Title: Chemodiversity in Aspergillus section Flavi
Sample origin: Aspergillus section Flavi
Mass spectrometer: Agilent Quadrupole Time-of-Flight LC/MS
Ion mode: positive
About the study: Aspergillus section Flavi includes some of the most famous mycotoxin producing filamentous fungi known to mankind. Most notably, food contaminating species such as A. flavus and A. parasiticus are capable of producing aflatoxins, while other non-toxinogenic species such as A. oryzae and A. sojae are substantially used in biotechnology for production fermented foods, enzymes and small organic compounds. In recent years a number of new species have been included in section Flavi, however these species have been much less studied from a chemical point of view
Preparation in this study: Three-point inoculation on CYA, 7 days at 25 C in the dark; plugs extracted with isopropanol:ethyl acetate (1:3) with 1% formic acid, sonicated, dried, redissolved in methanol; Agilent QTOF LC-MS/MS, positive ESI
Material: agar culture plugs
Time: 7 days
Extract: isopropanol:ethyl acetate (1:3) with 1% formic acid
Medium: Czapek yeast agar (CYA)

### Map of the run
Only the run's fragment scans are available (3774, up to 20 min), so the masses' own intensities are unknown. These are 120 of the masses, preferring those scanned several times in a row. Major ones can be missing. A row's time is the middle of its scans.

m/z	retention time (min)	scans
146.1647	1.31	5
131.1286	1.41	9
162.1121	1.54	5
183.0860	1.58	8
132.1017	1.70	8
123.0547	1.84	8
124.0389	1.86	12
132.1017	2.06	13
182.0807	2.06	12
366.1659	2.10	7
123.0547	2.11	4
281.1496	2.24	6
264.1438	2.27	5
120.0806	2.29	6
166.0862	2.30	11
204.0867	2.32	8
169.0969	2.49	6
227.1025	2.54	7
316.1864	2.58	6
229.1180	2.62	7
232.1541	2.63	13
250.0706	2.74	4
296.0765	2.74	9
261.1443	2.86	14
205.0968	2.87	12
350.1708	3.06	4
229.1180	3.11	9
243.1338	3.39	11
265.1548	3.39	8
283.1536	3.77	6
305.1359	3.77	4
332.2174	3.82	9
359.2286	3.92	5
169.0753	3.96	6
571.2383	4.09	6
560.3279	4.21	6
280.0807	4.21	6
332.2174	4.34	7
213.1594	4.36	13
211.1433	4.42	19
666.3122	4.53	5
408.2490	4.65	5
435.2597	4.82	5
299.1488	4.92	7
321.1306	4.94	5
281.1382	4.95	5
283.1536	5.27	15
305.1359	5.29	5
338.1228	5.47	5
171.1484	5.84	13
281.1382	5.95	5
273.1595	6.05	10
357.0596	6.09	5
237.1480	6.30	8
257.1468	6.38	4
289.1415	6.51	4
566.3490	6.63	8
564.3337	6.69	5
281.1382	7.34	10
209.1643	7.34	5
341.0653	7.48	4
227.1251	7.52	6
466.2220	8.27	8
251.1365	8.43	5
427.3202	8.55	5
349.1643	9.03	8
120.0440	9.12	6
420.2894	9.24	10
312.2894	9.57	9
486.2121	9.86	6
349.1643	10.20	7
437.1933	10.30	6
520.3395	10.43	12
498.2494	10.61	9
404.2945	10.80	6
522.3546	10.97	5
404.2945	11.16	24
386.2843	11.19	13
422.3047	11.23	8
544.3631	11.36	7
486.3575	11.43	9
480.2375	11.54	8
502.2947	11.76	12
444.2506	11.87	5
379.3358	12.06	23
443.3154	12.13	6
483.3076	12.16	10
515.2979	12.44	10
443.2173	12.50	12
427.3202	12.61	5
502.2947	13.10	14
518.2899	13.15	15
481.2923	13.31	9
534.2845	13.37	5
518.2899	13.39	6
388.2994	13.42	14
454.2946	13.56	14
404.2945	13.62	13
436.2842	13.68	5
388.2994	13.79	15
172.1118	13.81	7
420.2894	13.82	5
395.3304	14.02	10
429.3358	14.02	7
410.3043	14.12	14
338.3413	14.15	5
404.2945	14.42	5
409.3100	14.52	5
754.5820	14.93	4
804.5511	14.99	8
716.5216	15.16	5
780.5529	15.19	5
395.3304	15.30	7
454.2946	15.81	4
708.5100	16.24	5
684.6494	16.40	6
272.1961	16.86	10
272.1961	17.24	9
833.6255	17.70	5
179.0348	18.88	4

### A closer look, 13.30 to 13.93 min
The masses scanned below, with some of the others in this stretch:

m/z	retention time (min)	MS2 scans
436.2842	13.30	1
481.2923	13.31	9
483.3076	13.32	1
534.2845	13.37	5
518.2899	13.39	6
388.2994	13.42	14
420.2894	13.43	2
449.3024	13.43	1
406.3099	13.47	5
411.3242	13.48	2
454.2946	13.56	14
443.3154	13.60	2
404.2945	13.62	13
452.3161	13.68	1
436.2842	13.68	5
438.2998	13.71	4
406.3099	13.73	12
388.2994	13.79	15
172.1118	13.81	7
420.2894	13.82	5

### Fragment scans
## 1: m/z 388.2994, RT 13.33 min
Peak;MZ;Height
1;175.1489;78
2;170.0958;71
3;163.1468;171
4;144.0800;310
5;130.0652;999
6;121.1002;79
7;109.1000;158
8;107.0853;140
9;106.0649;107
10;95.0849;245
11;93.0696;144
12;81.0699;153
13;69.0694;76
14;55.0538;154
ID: Ion formula probably C28H38N+.
Assigned peaks:
  m/z 170.0958 C12H12N+
  m/z 163.1468 C12H19+
  m/z 144.0800 C10H10N+
  m/z 130.0652 C9H8N+
  m/z 121.1002 C9H13+
  m/z 109.1000 C8H13+
  m/z 107.0853 C8H11+
  m/z 106.0649 C7H8N+
  m/z 95.0849 C7H11+
  m/z 93.0696 C7H9+
  m/z 81.0699 C6H9+
  m/z 69.0694 C5H9+
  m/z 55.0538 C4H7+

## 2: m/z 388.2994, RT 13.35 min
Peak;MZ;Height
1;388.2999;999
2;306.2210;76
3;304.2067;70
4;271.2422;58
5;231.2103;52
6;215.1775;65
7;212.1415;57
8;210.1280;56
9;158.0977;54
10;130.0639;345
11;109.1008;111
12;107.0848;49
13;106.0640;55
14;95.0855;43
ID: Composition C28H38N+; not identified further.
Assigned peaks:
  m/z 388.2999 precursor
  m/z 306.2210 C22H28N+
  m/z 304.2067 C22H26N+
  m/z 271.2422 C20H31+
  m/z 231.2103 C17H27+
  m/z 210.1280 C15H16N+
  m/z 130.0639 C9H8N+
  m/z 109.1008 C8H13+
  m/z 107.0848 C8H11+
  m/z 106.0640 C7H8N+
  m/z 95.0855 C7H11+

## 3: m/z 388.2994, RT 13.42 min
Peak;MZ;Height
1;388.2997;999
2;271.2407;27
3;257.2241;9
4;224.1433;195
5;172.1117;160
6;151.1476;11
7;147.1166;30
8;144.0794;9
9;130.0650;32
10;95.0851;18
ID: Composition C28H38N+; not identified further.
Assigned peaks:
  m/z 388.2997 precursor
  m/z 271.2407 C20H31+
  m/z 224.1433 C16H18N+
  m/z 172.1117 C12H14N+
  m/z 151.1476 C11H19+
  m/z 147.1166 C11H15+
  m/z 130.0650 C9H8N+
  m/z 95.0851 C7H11+

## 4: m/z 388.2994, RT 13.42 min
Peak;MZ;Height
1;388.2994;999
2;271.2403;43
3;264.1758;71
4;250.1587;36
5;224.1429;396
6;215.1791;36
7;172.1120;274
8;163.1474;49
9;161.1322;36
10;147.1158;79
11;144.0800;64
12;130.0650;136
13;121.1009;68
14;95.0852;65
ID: Composition C28H38N+; not identified further.
Assigned peaks:
  m/z 388.2994 precursor
  m/z 271.2403 C20H31+
  m/z 250.1587 C18H20N+
  m/z 224.1429 C16H18N+
  m/z 215.1791 C16H23+
  m/z 172.1120 C12H14N+
  m/z 163.1474 C12H19+
  m/z 161.1322 C12H17+
  m/z 147.1158 C11H15+
  m/z 144.0800 C10H10N+
  m/z 130.0650 C9H8N+
  m/z 121.1009 C9H13+
  m/z 95.0852 C7H11+

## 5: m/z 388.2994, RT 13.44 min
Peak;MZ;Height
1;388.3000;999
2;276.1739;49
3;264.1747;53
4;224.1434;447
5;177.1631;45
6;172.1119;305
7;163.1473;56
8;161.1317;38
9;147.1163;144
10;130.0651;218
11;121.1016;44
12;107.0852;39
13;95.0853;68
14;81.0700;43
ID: Composition C28H38N+; not identified further.
Assigned peaks:
  m/z 388.3000 precursor
  m/z 276.1739 C20H22N+
  m/z 264.1747 C19H22N+
  m/z 224.1434 C16H18N+
  m/z 177.1631 C13H21+
  m/z 172.1119 C12H14N+
  m/z 163.1473 C12H19+
  m/z 161.1317 C12H17+
  m/z 147.1163 C11H15+
  m/z 130.0651 C9H8N+
  m/z 121.1016 C9H13+
  m/z 107.0852 C8H11+
  m/z 95.0853 C7H11+
  m/z 81.0700 C6H9+

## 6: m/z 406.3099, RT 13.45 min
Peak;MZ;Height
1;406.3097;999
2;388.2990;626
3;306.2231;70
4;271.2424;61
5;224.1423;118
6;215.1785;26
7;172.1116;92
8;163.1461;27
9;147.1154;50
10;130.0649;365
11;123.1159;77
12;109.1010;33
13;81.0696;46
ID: C28H40NO+; most likely C28H39NO as [M+H]+. No structure assigned.
Structure candidates for C28H39NO [M+H]+, most likely first:
  33% Nominine, C=C1CCC2(C)C(C)CCC(O)C2(CCC=C(C)C)C1Cc1c[nH]c2ccccc12
  4% Thiersindole B, CC(C)=C1CCC2(C)C(O)CCC3C(C)(Cc4c[nH]c5ccccc45)C(C)CCC132
  4% C=C1CCC2C(C)(CCC=C(C)C)C(O)CCC2(C)C1Cc1cc2ccccc2[nH]1
  3% CC(C)=CC1CC23C(CCC(C)C2(C)CCC(C)C3Cc2c[nH]c3ccccc23)O1 (in silico)
  56% something else
Assigned peaks:
  m/z 406.3097 precursor
  m/z 388.2990 C28H38N+
  m/z 271.2424 C20H31+
  m/z 224.1423 C16H18N+
  m/z 215.1785 C16H23+
  m/z 172.1116 C12H14N+
  m/z 130.0649 C9H8N+
  m/z 123.1159 C9H15+
  m/z 109.1010 C8H13+
  m/z 81.0696 C6H9+

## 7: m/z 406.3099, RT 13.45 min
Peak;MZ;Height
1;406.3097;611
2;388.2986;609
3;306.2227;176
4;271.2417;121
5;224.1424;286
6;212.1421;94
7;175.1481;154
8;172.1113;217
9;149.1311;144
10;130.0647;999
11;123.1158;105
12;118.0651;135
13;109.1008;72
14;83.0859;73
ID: C28H40NO+; most likely C28H39NO as [M+H]+. No structure assigned.
Structure candidates for C28H39NO [M+H]+, most likely first:
  33% Nominine, C=C1CCC2(C)C(C)CCC(O)C2(CCC=C(C)C)C1Cc1c[nH]c2ccccc12
  4% Thiersindole B, CC(C)=C1CCC2(C)C(O)CCC3C(C)(Cc4c[nH]c5ccccc45)C(C)CCC132
  4% C=C1CCC2C(C)(CCC=C(C)C)C(O)CCC2(C)C1Cc1cc2ccccc2[nH]1
  3% CC(C)=CC1CC23C(CCC(C)C2(C)CCC(C)C3Cc2c[nH]c3ccccc23)O1 (in silico)
  56% something else
Assigned peaks:
  m/z 406.3097 precursor
  m/z 388.2986 C28H38N+
  m/z 271.2417 C20H31+
  m/z 224.1424 C16H18N+
  m/z 212.1421 C15H18N+
  m/z 175.1481 C13H19+
  m/z 172.1113 C12H14N+
  m/z 130.0647 C9H8N+
  m/z 123.1158 C9H15+
  m/z 118.0651 C8H8N+
  m/z 109.1008 C8H13+
  m/z 83.0859 C6H11+

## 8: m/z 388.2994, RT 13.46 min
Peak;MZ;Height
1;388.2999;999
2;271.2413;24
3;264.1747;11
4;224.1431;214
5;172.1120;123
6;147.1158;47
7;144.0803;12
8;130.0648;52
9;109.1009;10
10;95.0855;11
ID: Elutes with scan 6, and together they fit one molecule, C28H39NO, as [M+H]+ there and [M+H-H2O]+ here. So this ion is probably C28H38N+.
Assigned peaks:
  m/z 388.2999 precursor
  m/z 271.2413 C20H31+
  m/z 264.1747 C19H22N+
  m/z 224.1431 C16H18N+
  m/z 172.1120 C12H14N+
  m/z 147.1158 C11H15+
  m/z 144.0803 C10H10N+
  m/z 130.0648 C9H8N+
  m/z 109.1009 C8H13+
  m/z 95.0855 C7H11+

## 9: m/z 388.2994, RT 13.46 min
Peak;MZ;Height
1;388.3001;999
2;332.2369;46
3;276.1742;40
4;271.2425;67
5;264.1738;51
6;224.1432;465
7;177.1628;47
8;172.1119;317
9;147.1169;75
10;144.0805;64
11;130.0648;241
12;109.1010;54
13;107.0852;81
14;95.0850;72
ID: Elutes with scan 6, and the two masses fit one molecule, C28H39NO, as [M+H]+ there and [M+H-H2O]+ here. That would make the ion C28H38N+.
Assigned peaks:
  m/z 388.3001 precursor
  m/z 332.2369 C24H30N+
  m/z 276.1742 C20H22N+
  m/z 271.2425 C20H31+
  m/z 264.1738 C19H22N+
  m/z 224.1432 C16H18N+
  m/z 177.1628 C13H21+
  m/z 172.1119 C12H14N+
  m/z 147.1169 C11H15+
  m/z 144.0805 C10H10N+
  m/z 130.0648 C9H8N+
  m/z 109.1010 C8H13+
  m/z 107.0852 C8H11+
  m/z 95.0850 C7H11+

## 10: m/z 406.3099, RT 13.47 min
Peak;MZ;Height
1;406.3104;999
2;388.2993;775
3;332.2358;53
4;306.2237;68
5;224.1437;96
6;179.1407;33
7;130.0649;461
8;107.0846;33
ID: C28H40NO+; most likely C28H39NO as [M+H]+. No structure assigned.
Structure candidates for C28H39NO [M+H]+, most likely first:
  33% Nominine, C=C1CCC2(C)C(C)CCC(O)C2(CCC=C(C)C)C1Cc1c[nH]c2ccccc12
  4% Thiersindole B, CC(C)=C1CCC2(C)C(O)CCC3C(C)(Cc4c[nH]c5ccccc45)C(C)CCC132
  4% C=C1CCC2C(C)(CCC=C(C)C)C(O)CCC2(C)C1Cc1cc2ccccc2[nH]1
  3% CC(C)=CC1CC23C(CCC(C)C2(C)CCC(C)C3Cc2c[nH]c3ccccc23)O1 (in silico)
  56% something else
Assigned peaks:
  m/z 406.3104 precursor
  m/z 388.2993 C28H38N+
  m/z 332.2358 C24H30N+
  m/z 224.1437 C16H18N+
  m/z 130.0649 C9H8N+
  m/z 107.0846 C8H11+

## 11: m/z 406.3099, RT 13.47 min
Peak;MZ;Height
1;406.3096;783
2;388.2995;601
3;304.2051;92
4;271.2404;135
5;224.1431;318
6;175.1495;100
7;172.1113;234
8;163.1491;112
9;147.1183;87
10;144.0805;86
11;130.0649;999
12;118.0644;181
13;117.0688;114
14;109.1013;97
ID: C28H40NO+; most likely C28H39NO as [M+H]+. No structure assigned.
Structure candidates for C28H39NO [M+H]+, most likely first:
  32% Nominine, C=C1CCC2(C)C(C)CCC(O)C2(CCC=C(C)C)C1Cc1c[nH]c2ccccc12
  4% Thiersindole B, CC(C)=C1CCC2(C)C(O)CCC3C(C)(Cc4c[nH]c5ccccc45)C(C)CCC132
  4% C=C1CCC2C(C)(CCC=C(C)C)C(O)CCC2(C)C1Cc1cc2ccccc2[nH]1
  3% CC(C)=CC1CC23C(CCC(C)C2(C)CCC(C)C3Cc2c[nH]c3ccccc23)O1 (in silico)
  57% something else
Assigned peaks:
  m/z 406.3096 precursor
  m/z 388.2995 C28H38N+
  m/z 304.2051 C22H26N+
  m/z 271.2404 C20H31+
  m/z 224.1431 C16H18N+
  m/z 172.1113 C12H14N+
  m/z 144.0805 C10H10N+
  m/z 130.0649 C9H8N+
  m/z 118.0644 C8H8N+
  m/z 117.0688 C9H9+
  m/z 109.1013 C8H13+

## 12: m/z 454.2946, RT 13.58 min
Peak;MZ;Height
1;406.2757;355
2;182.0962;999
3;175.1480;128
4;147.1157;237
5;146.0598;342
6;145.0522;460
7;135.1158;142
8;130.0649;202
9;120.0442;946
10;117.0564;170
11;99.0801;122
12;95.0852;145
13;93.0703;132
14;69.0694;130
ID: Composition C28H40NO4+; not identified further.
Structure candidates for C28H39NO4 [M+H]+, most likely first:
  11% CC(C)(O)C1CC(O)C2(CO)C(CCC3(C)C2CCC2Cc4c([nH]c5ccccc45)C23C)O1
  89% something else
Assigned peaks:
  m/z 182.0962 C13H12N+
  m/z 175.1480 C13H19+
  m/z 147.1157 C11H15+
  m/z 146.0598 C9H8NO+
  m/z 145.0522 C9H7NO+•
  m/z 135.1158 C10H15+
  m/z 130.0649 C9H8N+
  m/z 120.0442 C7H6NO+
  m/z 117.0564 C8H7N+•
  m/z 99.0801 C6H11O+
  m/z 95.0852 C7H11+
  m/z 93.0703 C7H9+
  m/z 69.0694 C5H9+

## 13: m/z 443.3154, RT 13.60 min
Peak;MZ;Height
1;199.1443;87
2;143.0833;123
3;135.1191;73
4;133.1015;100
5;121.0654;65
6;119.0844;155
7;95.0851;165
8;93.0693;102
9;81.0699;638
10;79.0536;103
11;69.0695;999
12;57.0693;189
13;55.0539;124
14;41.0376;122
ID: Composition C28H43O4+; not identified further.
Assigned peaks:
  m/z 133.1015 C10H13+
  m/z 121.0654 C8H9O+
  m/z 119.0844 C9H11+
  m/z 95.0851 C7H11+
  m/z 93.0693 C7H9+
  m/z 81.0699 C6H9+
  m/z 79.0536 C6H7+
  m/z 69.0695 C5H9+
  m/z 57.0693 C4H9+
  m/z 55.0539 C4H7+
  m/z 41.0376 C3H5+

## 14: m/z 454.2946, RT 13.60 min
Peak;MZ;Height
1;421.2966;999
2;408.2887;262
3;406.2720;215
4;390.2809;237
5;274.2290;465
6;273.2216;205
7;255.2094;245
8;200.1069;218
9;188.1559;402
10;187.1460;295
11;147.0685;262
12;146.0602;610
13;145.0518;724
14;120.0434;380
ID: Composition C28H40NO4+; not identified further.
Assigned peaks:
  m/z 408.2887 C27H38NO2+
  m/z 406.2720 C27H36NO2+
  m/z 274.2290 C19H30O+•
  m/z 273.2216 C19H29O+
  m/z 255.2094 C19H27+
  m/z 200.1069 C13H14NO+
  m/z 188.1559 C14H20+•
  m/z 147.0685 C9H9NO+•
  m/z 146.0602 C9H8NO+
  m/z 145.0518 C9H7NO+•
  m/z 120.0434 C7H6NO+

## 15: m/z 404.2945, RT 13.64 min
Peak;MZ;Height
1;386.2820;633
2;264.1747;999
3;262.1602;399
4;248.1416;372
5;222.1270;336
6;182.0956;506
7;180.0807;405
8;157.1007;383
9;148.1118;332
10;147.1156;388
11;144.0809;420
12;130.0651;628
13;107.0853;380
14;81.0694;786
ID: Composition C28H38NO+; not identified further. Class: Prenol lipids. A better scan would help confirm this.
Assigned peaks:
  m/z 386.2820 C28H36N+
  m/z 264.1747 C19H22N+
  m/z 248.1416 C18H18N+
  m/z 222.1270 C16H16N+
  m/z 182.0956 C13H12N+
  m/z 180.0807 C13H10N+
  m/z 157.1007 C12H13+
  m/z 148.1118 C10H14N+
  m/z 147.1156 C11H15+
  m/z 144.0809 C10H10N+
  m/z 130.0651 C9H8N+
  m/z 107.0853 C8H11+
  m/z 81.0694 C6H9+

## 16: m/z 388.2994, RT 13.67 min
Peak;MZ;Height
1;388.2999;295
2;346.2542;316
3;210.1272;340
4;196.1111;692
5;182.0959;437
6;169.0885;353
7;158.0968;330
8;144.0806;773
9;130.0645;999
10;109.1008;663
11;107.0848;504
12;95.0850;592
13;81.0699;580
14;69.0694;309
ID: Ion formula probably C28H38N+.
Assigned peaks:
  m/z 388.2999 precursor
  m/z 210.1272 C15H16N+
  m/z 196.1111 C14H14N+
  m/z 182.0959 C13H12N+
  m/z 169.0885 C12H11N+•
  m/z 158.0968 C11H12N+
  m/z 144.0806 C10H10N+
  m/z 130.0645 C9H8N+
  m/z 109.1008 C8H13+
  m/z 107.0848 C8H11+
  m/z 95.0850 C7H11+
  m/z 81.0699 C6H9+
  m/z 69.0694 C5H9+

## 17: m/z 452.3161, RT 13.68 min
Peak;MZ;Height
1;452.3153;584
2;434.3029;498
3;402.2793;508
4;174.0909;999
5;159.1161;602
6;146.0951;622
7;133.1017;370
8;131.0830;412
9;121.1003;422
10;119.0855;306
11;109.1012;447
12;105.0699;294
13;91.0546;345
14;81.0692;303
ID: Fragments with one fitting formula: 159.1161 C12H15+, 133.1017 C10H13+, 121.1003 C9H13+, 119.0855 C9H11+, 109.1012 C8H13+, 105.0699 C8H9+, 91.0546 C7H7+, 81.0692 C6H9+. Often a marker: 91.0546 (benzyl or tropylium); isomers are possible. Formula: undetermined. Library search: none.

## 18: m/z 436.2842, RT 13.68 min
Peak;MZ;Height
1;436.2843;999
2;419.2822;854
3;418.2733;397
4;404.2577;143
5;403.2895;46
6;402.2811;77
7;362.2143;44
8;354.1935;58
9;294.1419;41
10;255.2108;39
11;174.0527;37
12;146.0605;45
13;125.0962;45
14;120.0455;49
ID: Ion formula probably C28H38NO3+.
Structure candidates for C28H37NO3 [M+H]+, most likely first:
  10% 21-O-deacetyl-696474, C=C1C(C)C2C(Cc3ccccc3)NC(=O)C23C(O)C=CC(C)CC(C)CC=CC3C1O
  6% Diaporthichalasin D, CC1=C(C)C2C(Cc3ccccc3)NC(=O)C23C(O)C=CC(C)CC(C)CC=CC3C1O
  4% phomopsichalasin F, CC1=CC2C=CCC(C)CC(C)C=CC(O)C23C(=O)NC(Cc2ccc(O)cc2)C3C1C
  80% something else
Assigned peaks:
  m/z 436.2843 precursor
  m/z 419.2822 C28H37NO2+•
  m/z 418.2733 C28H36NO2+
  m/z 404.2577 C27H34NO2+
  m/z 255.2108 C19H27+
  m/z 146.0605 C9H8NO+
  m/z 125.0962 C8H13O+

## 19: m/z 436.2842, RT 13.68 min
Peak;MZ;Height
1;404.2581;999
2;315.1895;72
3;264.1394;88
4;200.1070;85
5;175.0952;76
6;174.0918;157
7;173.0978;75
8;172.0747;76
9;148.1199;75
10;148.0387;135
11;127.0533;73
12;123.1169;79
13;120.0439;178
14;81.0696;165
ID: Ion formula probably C28H38NO3+.
Assigned peaks:
  m/z 404.2581 C27H34NO2+
  m/z 200.1070 C13H14NO+
  m/z 174.0918 C11H12NO+
  m/z 172.0747 C11H10NO+
  m/z 148.0387 C8H6NO2+
  m/z 127.0533 C10H7+
  m/z 123.1169 C9H15+
  m/z 120.0439 C7H6NO+
  m/z 81.0696 C6H9+

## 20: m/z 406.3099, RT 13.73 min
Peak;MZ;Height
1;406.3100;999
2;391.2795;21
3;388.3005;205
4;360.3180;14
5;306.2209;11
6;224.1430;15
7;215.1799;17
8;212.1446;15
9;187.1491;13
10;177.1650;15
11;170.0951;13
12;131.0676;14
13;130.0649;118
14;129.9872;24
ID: C28H40NO+; most likely C28H39NO as [M+H]+. No structure assigned.
Structure candidates, most likely first:
  19% Nominine, C=C1CCC2(C)C(C)CCC(O)C2(CCC=C(C)C)C1Cc1c[nH]c2ccccc12 as [M+H]+
  9% Thiersindole A, CC(C)C1=CCC2(C)C(O)CCC3C(C)(Cc4c[nH]c5ccccc45)C(C)CCC132 as [M+H]+
  6% Thiersindole B, CC(C)=C1CCC2(C)C(O)CCC3C(C)(Cc4c[nH]c5ccccc45)C(C)CCC132 as [M+H]+
  4% CC(C)=CCCC1(C)OC1CCC(C)=CCCC(C)=CCc1c[nH]c2ccccc12 as [M+H]+
  3% Penicilindole A, CC(C)=CCCC12C(O)CCC(C)C1(C)CCC(C)(O)C2Cc1c[nH]c2ccccc12 as [M+H-H2O]+
  59% something else
Assigned peaks:
  m/z 406.3100 precursor
  m/z 388.3005 C28H38N+
  m/z 306.2209 C22H28N+
  m/z 224.1430 C16H18N+
  m/z 215.1799 C16H23+
  m/z 170.0951 C12H12N+
  m/z 130.0649 C9H8N+

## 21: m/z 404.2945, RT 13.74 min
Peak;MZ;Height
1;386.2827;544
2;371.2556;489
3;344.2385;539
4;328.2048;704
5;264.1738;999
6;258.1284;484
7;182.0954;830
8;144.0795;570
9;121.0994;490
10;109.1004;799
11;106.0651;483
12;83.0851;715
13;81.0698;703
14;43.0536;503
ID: C28H38NO+; most likely C28H37NO as [M+H]+. No structure assigned. Class: Prenol lipids. A better scan would help confirm this.
Structure candidates for C28H37NO [M+H]+, most likely first:
  23% CC1=CCC(O)C23CC=C(C(C)C)C(c4c[nH]c5ccccc45)C2C(C)CCC13C
  4% Dihydrotubingensin B, CC(C)C12CCC3(C)C(C)CCC(O)C3(CC1)C1=C2Cc2[nH]c3ccccc3c2C1
  73% something else
Assigned peaks:
  m/z 386.2827 C28H36N+
  m/z 264.1738 C19H22N+
  m/z 182.0954 C13H12N+
  m/z 109.1004 C8H13+
  m/z 106.0651 C7H8N+
  m/z 83.0851 C6H11+
  m/z 81.0698 C6H9+
  m/z 43.0536 C3H7+

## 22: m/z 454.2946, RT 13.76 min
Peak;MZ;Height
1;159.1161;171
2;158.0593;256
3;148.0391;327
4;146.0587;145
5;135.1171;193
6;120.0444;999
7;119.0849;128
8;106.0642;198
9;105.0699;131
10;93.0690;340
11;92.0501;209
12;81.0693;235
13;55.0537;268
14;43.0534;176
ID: Ion formula probably C28H40NO4+.
Assigned peaks:
  m/z 159.1161 C12H15+
  m/z 158.0593 C10H8NO+
  m/z 148.0391 C8H6NO2+
  m/z 135.1171 C10H15+
  m/z 120.0444 C7H6NO+
  m/z 119.0849 C9H11+
  m/z 106.0642 C7H8N+
  m/z 105.0699 C8H9+
  m/z 93.0690 C7H9+
  m/z 92.0501 C6H6N+
  m/z 81.0693 C6H9+
  m/z 55.0537 C4H7+
  m/z 43.0534 C3H7+

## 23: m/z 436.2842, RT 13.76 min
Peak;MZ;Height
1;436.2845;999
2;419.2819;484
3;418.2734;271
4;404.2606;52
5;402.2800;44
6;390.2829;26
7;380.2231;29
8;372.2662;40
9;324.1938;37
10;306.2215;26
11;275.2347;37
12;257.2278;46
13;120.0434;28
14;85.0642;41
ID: Ion formula probably C28H38NO3+.
Assigned peaks:
  m/z 436.2845 precursor
  m/z 419.2819 C28H37NO2+•
  m/z 418.2734 C28H36NO2+
  m/z 380.2231 C24H30NO3+
  m/z 372.2662 C27H34N+
  m/z 324.1938 C21H26NO2+
  m/z 306.2215 C22H28N+
  m/z 120.0434 C7H6NO+
  m/z 85.0642 C5H9O+

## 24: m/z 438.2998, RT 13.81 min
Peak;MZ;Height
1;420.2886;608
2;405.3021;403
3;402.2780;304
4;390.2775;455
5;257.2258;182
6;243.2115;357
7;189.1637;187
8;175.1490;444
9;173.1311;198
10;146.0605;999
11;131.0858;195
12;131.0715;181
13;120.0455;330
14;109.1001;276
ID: Ion formula probably C28H40NO3+.
Structure candidates for C28H39NO3 [M+H]+, most likely first:
  19% Terpendole e, CC(C)(O)C1CC(O)C2(C)C(CCC3(C)C2CCC2Cc4c([nH]c5ccccc45)C23C)O1
  81% something else
Assigned peaks:
  m/z 420.2886 C28H38NO2+
  m/z 402.2780 C28H36NO+
  m/z 390.2775 C27H36NO+
  m/z 257.2258 C19H29+
  m/z 243.2115 C18H27+
  m/z 189.1637 C14H21+
  m/z 146.0605 C9H8NO+
  m/z 131.0858 C10H11+
  m/z 109.1001 C8H13+

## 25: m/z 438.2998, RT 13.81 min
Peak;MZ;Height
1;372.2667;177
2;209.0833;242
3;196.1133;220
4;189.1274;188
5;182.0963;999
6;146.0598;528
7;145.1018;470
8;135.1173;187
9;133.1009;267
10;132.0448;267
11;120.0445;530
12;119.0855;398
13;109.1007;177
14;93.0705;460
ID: C28H40NO3+; most likely C28H39NO3 as [M+H]+. No structure assigned.
Assigned peaks:
  m/z 372.2667 C27H34N+
  m/z 209.0833 C14H11NO+•
  m/z 189.1274 C13H17O+
  m/z 182.0963 C13H12N+
  m/z 146.0598 C9H8NO+
  m/z 145.1018 C11H13+
  m/z 135.1173 C10H15+
  m/z 133.1009 C10H13+
  m/z 132.0448 C8H6NO+
  m/z 120.0445 C7H6NO+
  m/z 119.0855 C9H11+
  m/z 109.1007 C8H13+
  m/z 93.0705 C7H9+

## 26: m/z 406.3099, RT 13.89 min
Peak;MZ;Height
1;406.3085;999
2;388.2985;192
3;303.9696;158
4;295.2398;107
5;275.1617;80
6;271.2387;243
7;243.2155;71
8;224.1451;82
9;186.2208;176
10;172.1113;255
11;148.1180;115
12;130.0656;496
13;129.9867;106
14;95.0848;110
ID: C28H40NO+; most likely C28H39NO as [M+H]+. No structure assigned.
Structure candidates for C28H39NO [M+H]+, most likely first:
  19% Nominine, C=C1CCC2(C)C(C)CCC(O)C2(CCC=C(C)C)C1Cc1c[nH]c2ccccc12
  7% CC(C)=CCCC1(C)C2=C(CCC1O)C(C)(Cc1c[nH]c3ccccc13)C(C)CC2
  7% Thiersindole B, CC(C)=C1CCC2(C)C(O)CCC3C(C)(Cc4c[nH]c5ccccc45)C(C)CCC132
  4% 10,23-Dihydro-24,25-dehydroaflavinine, C=C(C)C1CCC23C(O)CCC(C)C2(C)CCC(C)C3C1c1c[nH]c2ccccc12
  63% something else
Assigned peaks:
  m/z 406.3085 precursor
  m/z 388.2985 C28H38N+
  m/z 295.2398 C22H31+
  m/z 186.2208 C12H28N+
  m/z 172.1113 C12H14N+
  m/z 130.0656 C9H8N+
  m/z 95.0848 C7H11+

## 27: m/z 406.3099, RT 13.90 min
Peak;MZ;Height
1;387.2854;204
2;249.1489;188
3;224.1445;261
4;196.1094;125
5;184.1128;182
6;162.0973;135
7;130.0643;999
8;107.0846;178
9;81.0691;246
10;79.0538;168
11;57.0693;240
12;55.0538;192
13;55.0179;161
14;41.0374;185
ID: Ion formula probably C28H40NO+.
Structure candidates for C28H39NO [M+H]+, most likely first:
  4% CC(C)=CCCC1(C)OC1CCC(C)=CCCC(C)=CCc1c[nH]c2ccccc12
  4% Thiersindole A, CC(C)C1=CCC2(C)C(O)CCC3C(C)(Cc4c[nH]c5ccccc45)C(C)CCC132
  3% CC(=CCCC(C)=CCc1c[nH]c2ccccc12)CCC=C(C)CCC1OC1(C)C
  89% something else
Assigned peaks:
  m/z 130.0643 C9H8N+
  m/z 107.0846 C8H11+
  m/z 81.0691 C6H9+
  m/z 79.0538 C6H7+
  m/z 57.0693 C4H9+
  m/z 55.0538 C4H7+
  m/z 55.0179 C3H3O+

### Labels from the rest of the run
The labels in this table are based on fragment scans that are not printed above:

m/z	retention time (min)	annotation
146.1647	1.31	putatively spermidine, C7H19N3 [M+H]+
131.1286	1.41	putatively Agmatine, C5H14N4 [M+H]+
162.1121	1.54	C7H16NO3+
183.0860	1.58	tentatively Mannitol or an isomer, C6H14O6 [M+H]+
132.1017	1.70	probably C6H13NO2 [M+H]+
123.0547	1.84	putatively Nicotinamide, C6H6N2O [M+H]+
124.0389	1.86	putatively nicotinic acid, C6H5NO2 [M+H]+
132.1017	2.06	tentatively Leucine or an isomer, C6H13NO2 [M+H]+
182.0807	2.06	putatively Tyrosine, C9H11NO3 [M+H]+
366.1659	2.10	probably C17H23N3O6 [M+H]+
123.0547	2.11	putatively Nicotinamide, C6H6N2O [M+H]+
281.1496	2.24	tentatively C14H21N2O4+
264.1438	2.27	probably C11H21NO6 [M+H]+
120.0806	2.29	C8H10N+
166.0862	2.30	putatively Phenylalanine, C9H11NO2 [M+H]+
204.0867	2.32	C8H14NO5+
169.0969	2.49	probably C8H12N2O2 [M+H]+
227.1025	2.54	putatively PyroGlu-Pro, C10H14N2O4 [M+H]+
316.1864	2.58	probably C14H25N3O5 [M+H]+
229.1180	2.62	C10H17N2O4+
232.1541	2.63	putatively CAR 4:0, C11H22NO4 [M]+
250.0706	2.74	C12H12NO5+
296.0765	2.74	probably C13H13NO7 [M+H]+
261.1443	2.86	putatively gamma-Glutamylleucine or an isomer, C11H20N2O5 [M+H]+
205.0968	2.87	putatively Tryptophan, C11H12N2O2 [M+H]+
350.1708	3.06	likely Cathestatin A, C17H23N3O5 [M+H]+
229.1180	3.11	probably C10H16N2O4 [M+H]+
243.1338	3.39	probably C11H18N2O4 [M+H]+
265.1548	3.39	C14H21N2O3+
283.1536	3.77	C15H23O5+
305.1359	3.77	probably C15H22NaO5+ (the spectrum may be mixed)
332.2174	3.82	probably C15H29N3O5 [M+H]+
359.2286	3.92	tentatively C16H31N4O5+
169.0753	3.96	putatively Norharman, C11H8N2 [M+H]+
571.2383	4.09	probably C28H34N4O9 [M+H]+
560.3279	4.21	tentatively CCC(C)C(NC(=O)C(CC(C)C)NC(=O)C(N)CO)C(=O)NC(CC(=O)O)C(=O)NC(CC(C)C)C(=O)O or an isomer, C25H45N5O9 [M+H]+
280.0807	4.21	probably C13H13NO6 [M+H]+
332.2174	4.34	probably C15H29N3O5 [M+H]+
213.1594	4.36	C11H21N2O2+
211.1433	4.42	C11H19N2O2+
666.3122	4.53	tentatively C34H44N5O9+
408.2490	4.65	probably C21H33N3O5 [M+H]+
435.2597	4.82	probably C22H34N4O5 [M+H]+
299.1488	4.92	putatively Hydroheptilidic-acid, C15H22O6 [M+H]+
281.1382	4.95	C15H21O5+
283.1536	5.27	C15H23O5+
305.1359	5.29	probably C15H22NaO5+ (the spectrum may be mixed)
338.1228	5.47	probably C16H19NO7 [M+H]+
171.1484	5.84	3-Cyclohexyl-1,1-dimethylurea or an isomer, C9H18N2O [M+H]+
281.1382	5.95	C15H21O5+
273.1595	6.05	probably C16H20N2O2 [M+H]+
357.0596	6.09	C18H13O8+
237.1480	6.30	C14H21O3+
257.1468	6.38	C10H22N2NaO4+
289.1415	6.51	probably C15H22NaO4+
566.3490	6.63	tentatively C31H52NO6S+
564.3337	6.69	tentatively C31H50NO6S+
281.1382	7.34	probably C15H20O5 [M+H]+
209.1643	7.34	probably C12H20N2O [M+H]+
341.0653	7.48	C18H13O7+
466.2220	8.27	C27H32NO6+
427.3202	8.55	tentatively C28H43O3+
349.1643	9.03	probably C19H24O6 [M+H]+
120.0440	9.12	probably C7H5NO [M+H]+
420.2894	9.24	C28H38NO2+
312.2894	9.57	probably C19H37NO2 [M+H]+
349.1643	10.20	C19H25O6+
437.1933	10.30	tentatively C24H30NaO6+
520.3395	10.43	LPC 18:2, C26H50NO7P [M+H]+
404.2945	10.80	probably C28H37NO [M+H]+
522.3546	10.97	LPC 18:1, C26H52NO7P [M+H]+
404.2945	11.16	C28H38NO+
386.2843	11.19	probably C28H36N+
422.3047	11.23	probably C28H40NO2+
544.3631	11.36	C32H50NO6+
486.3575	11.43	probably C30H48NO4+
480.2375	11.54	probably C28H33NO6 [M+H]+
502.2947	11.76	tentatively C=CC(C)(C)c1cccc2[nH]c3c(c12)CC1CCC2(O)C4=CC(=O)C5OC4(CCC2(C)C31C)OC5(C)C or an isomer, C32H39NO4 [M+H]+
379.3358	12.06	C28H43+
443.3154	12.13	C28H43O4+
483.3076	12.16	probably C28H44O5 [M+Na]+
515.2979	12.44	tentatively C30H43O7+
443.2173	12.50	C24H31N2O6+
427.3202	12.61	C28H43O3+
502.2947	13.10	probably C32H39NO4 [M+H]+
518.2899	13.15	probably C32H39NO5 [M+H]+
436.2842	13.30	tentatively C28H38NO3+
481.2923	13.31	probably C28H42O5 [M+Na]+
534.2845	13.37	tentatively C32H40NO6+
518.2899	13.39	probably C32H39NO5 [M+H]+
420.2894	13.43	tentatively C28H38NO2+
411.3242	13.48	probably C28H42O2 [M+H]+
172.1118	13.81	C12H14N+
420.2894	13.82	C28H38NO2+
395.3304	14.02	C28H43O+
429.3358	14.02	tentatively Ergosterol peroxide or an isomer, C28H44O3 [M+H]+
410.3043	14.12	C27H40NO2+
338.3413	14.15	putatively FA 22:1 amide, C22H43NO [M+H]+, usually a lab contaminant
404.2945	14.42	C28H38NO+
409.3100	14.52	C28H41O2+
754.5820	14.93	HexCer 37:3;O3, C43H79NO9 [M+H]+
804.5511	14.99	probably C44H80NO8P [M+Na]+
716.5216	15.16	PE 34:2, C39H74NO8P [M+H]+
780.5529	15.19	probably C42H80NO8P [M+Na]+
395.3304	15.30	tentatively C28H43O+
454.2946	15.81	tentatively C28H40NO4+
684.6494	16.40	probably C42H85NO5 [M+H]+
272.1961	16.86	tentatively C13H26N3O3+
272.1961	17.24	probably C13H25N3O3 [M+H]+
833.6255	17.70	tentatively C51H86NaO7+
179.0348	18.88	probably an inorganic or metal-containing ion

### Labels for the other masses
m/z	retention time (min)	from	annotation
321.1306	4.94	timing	probably [M+Na]+ of the molecule that gives 299.1488 (putatively Hydroheptilidic-acid)
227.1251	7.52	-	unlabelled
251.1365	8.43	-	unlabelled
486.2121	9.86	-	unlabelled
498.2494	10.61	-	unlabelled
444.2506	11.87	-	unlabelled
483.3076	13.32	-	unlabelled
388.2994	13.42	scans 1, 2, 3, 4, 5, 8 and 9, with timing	probably [M+H-H2O]+ of the molecule that gives 406.3099 (C28H39NO)
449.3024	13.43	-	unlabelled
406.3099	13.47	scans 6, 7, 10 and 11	probably C28H39NO [M+H]+
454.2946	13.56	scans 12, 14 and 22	C28H40NO4+
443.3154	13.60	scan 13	C28H43O4+
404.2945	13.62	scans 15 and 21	probably C28H37NO [M+H]+
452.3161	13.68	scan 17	unlabelled
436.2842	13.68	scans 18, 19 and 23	tentatively C28H38NO3+
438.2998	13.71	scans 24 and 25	probably C28H39NO3 [M+H]+
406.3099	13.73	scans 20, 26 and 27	probably C28H39NO [M+H]+
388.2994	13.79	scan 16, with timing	probably [M+H-H2O]+ of the molecule that gives 406.3099 (C28H39NO)
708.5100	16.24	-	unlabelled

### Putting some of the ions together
- At 4.92 min, 2 masses probably come from one molecule, putatively Hydroheptilidic-acid (C15H22O6): 299.1488 [M+H]+ and 321.1306 [M+Na]+.
- At 13.47 min, 2 masses probably come from one molecule, C28H39NO: 406.3099 [M+H]+ and 388.2994 [M+H-H2O]+.
- At 13.73 min, 2 masses probably come from one molecule, C28H39NO: 406.3099 [M+H]+ and 388.2994 [M+H-H2O]+.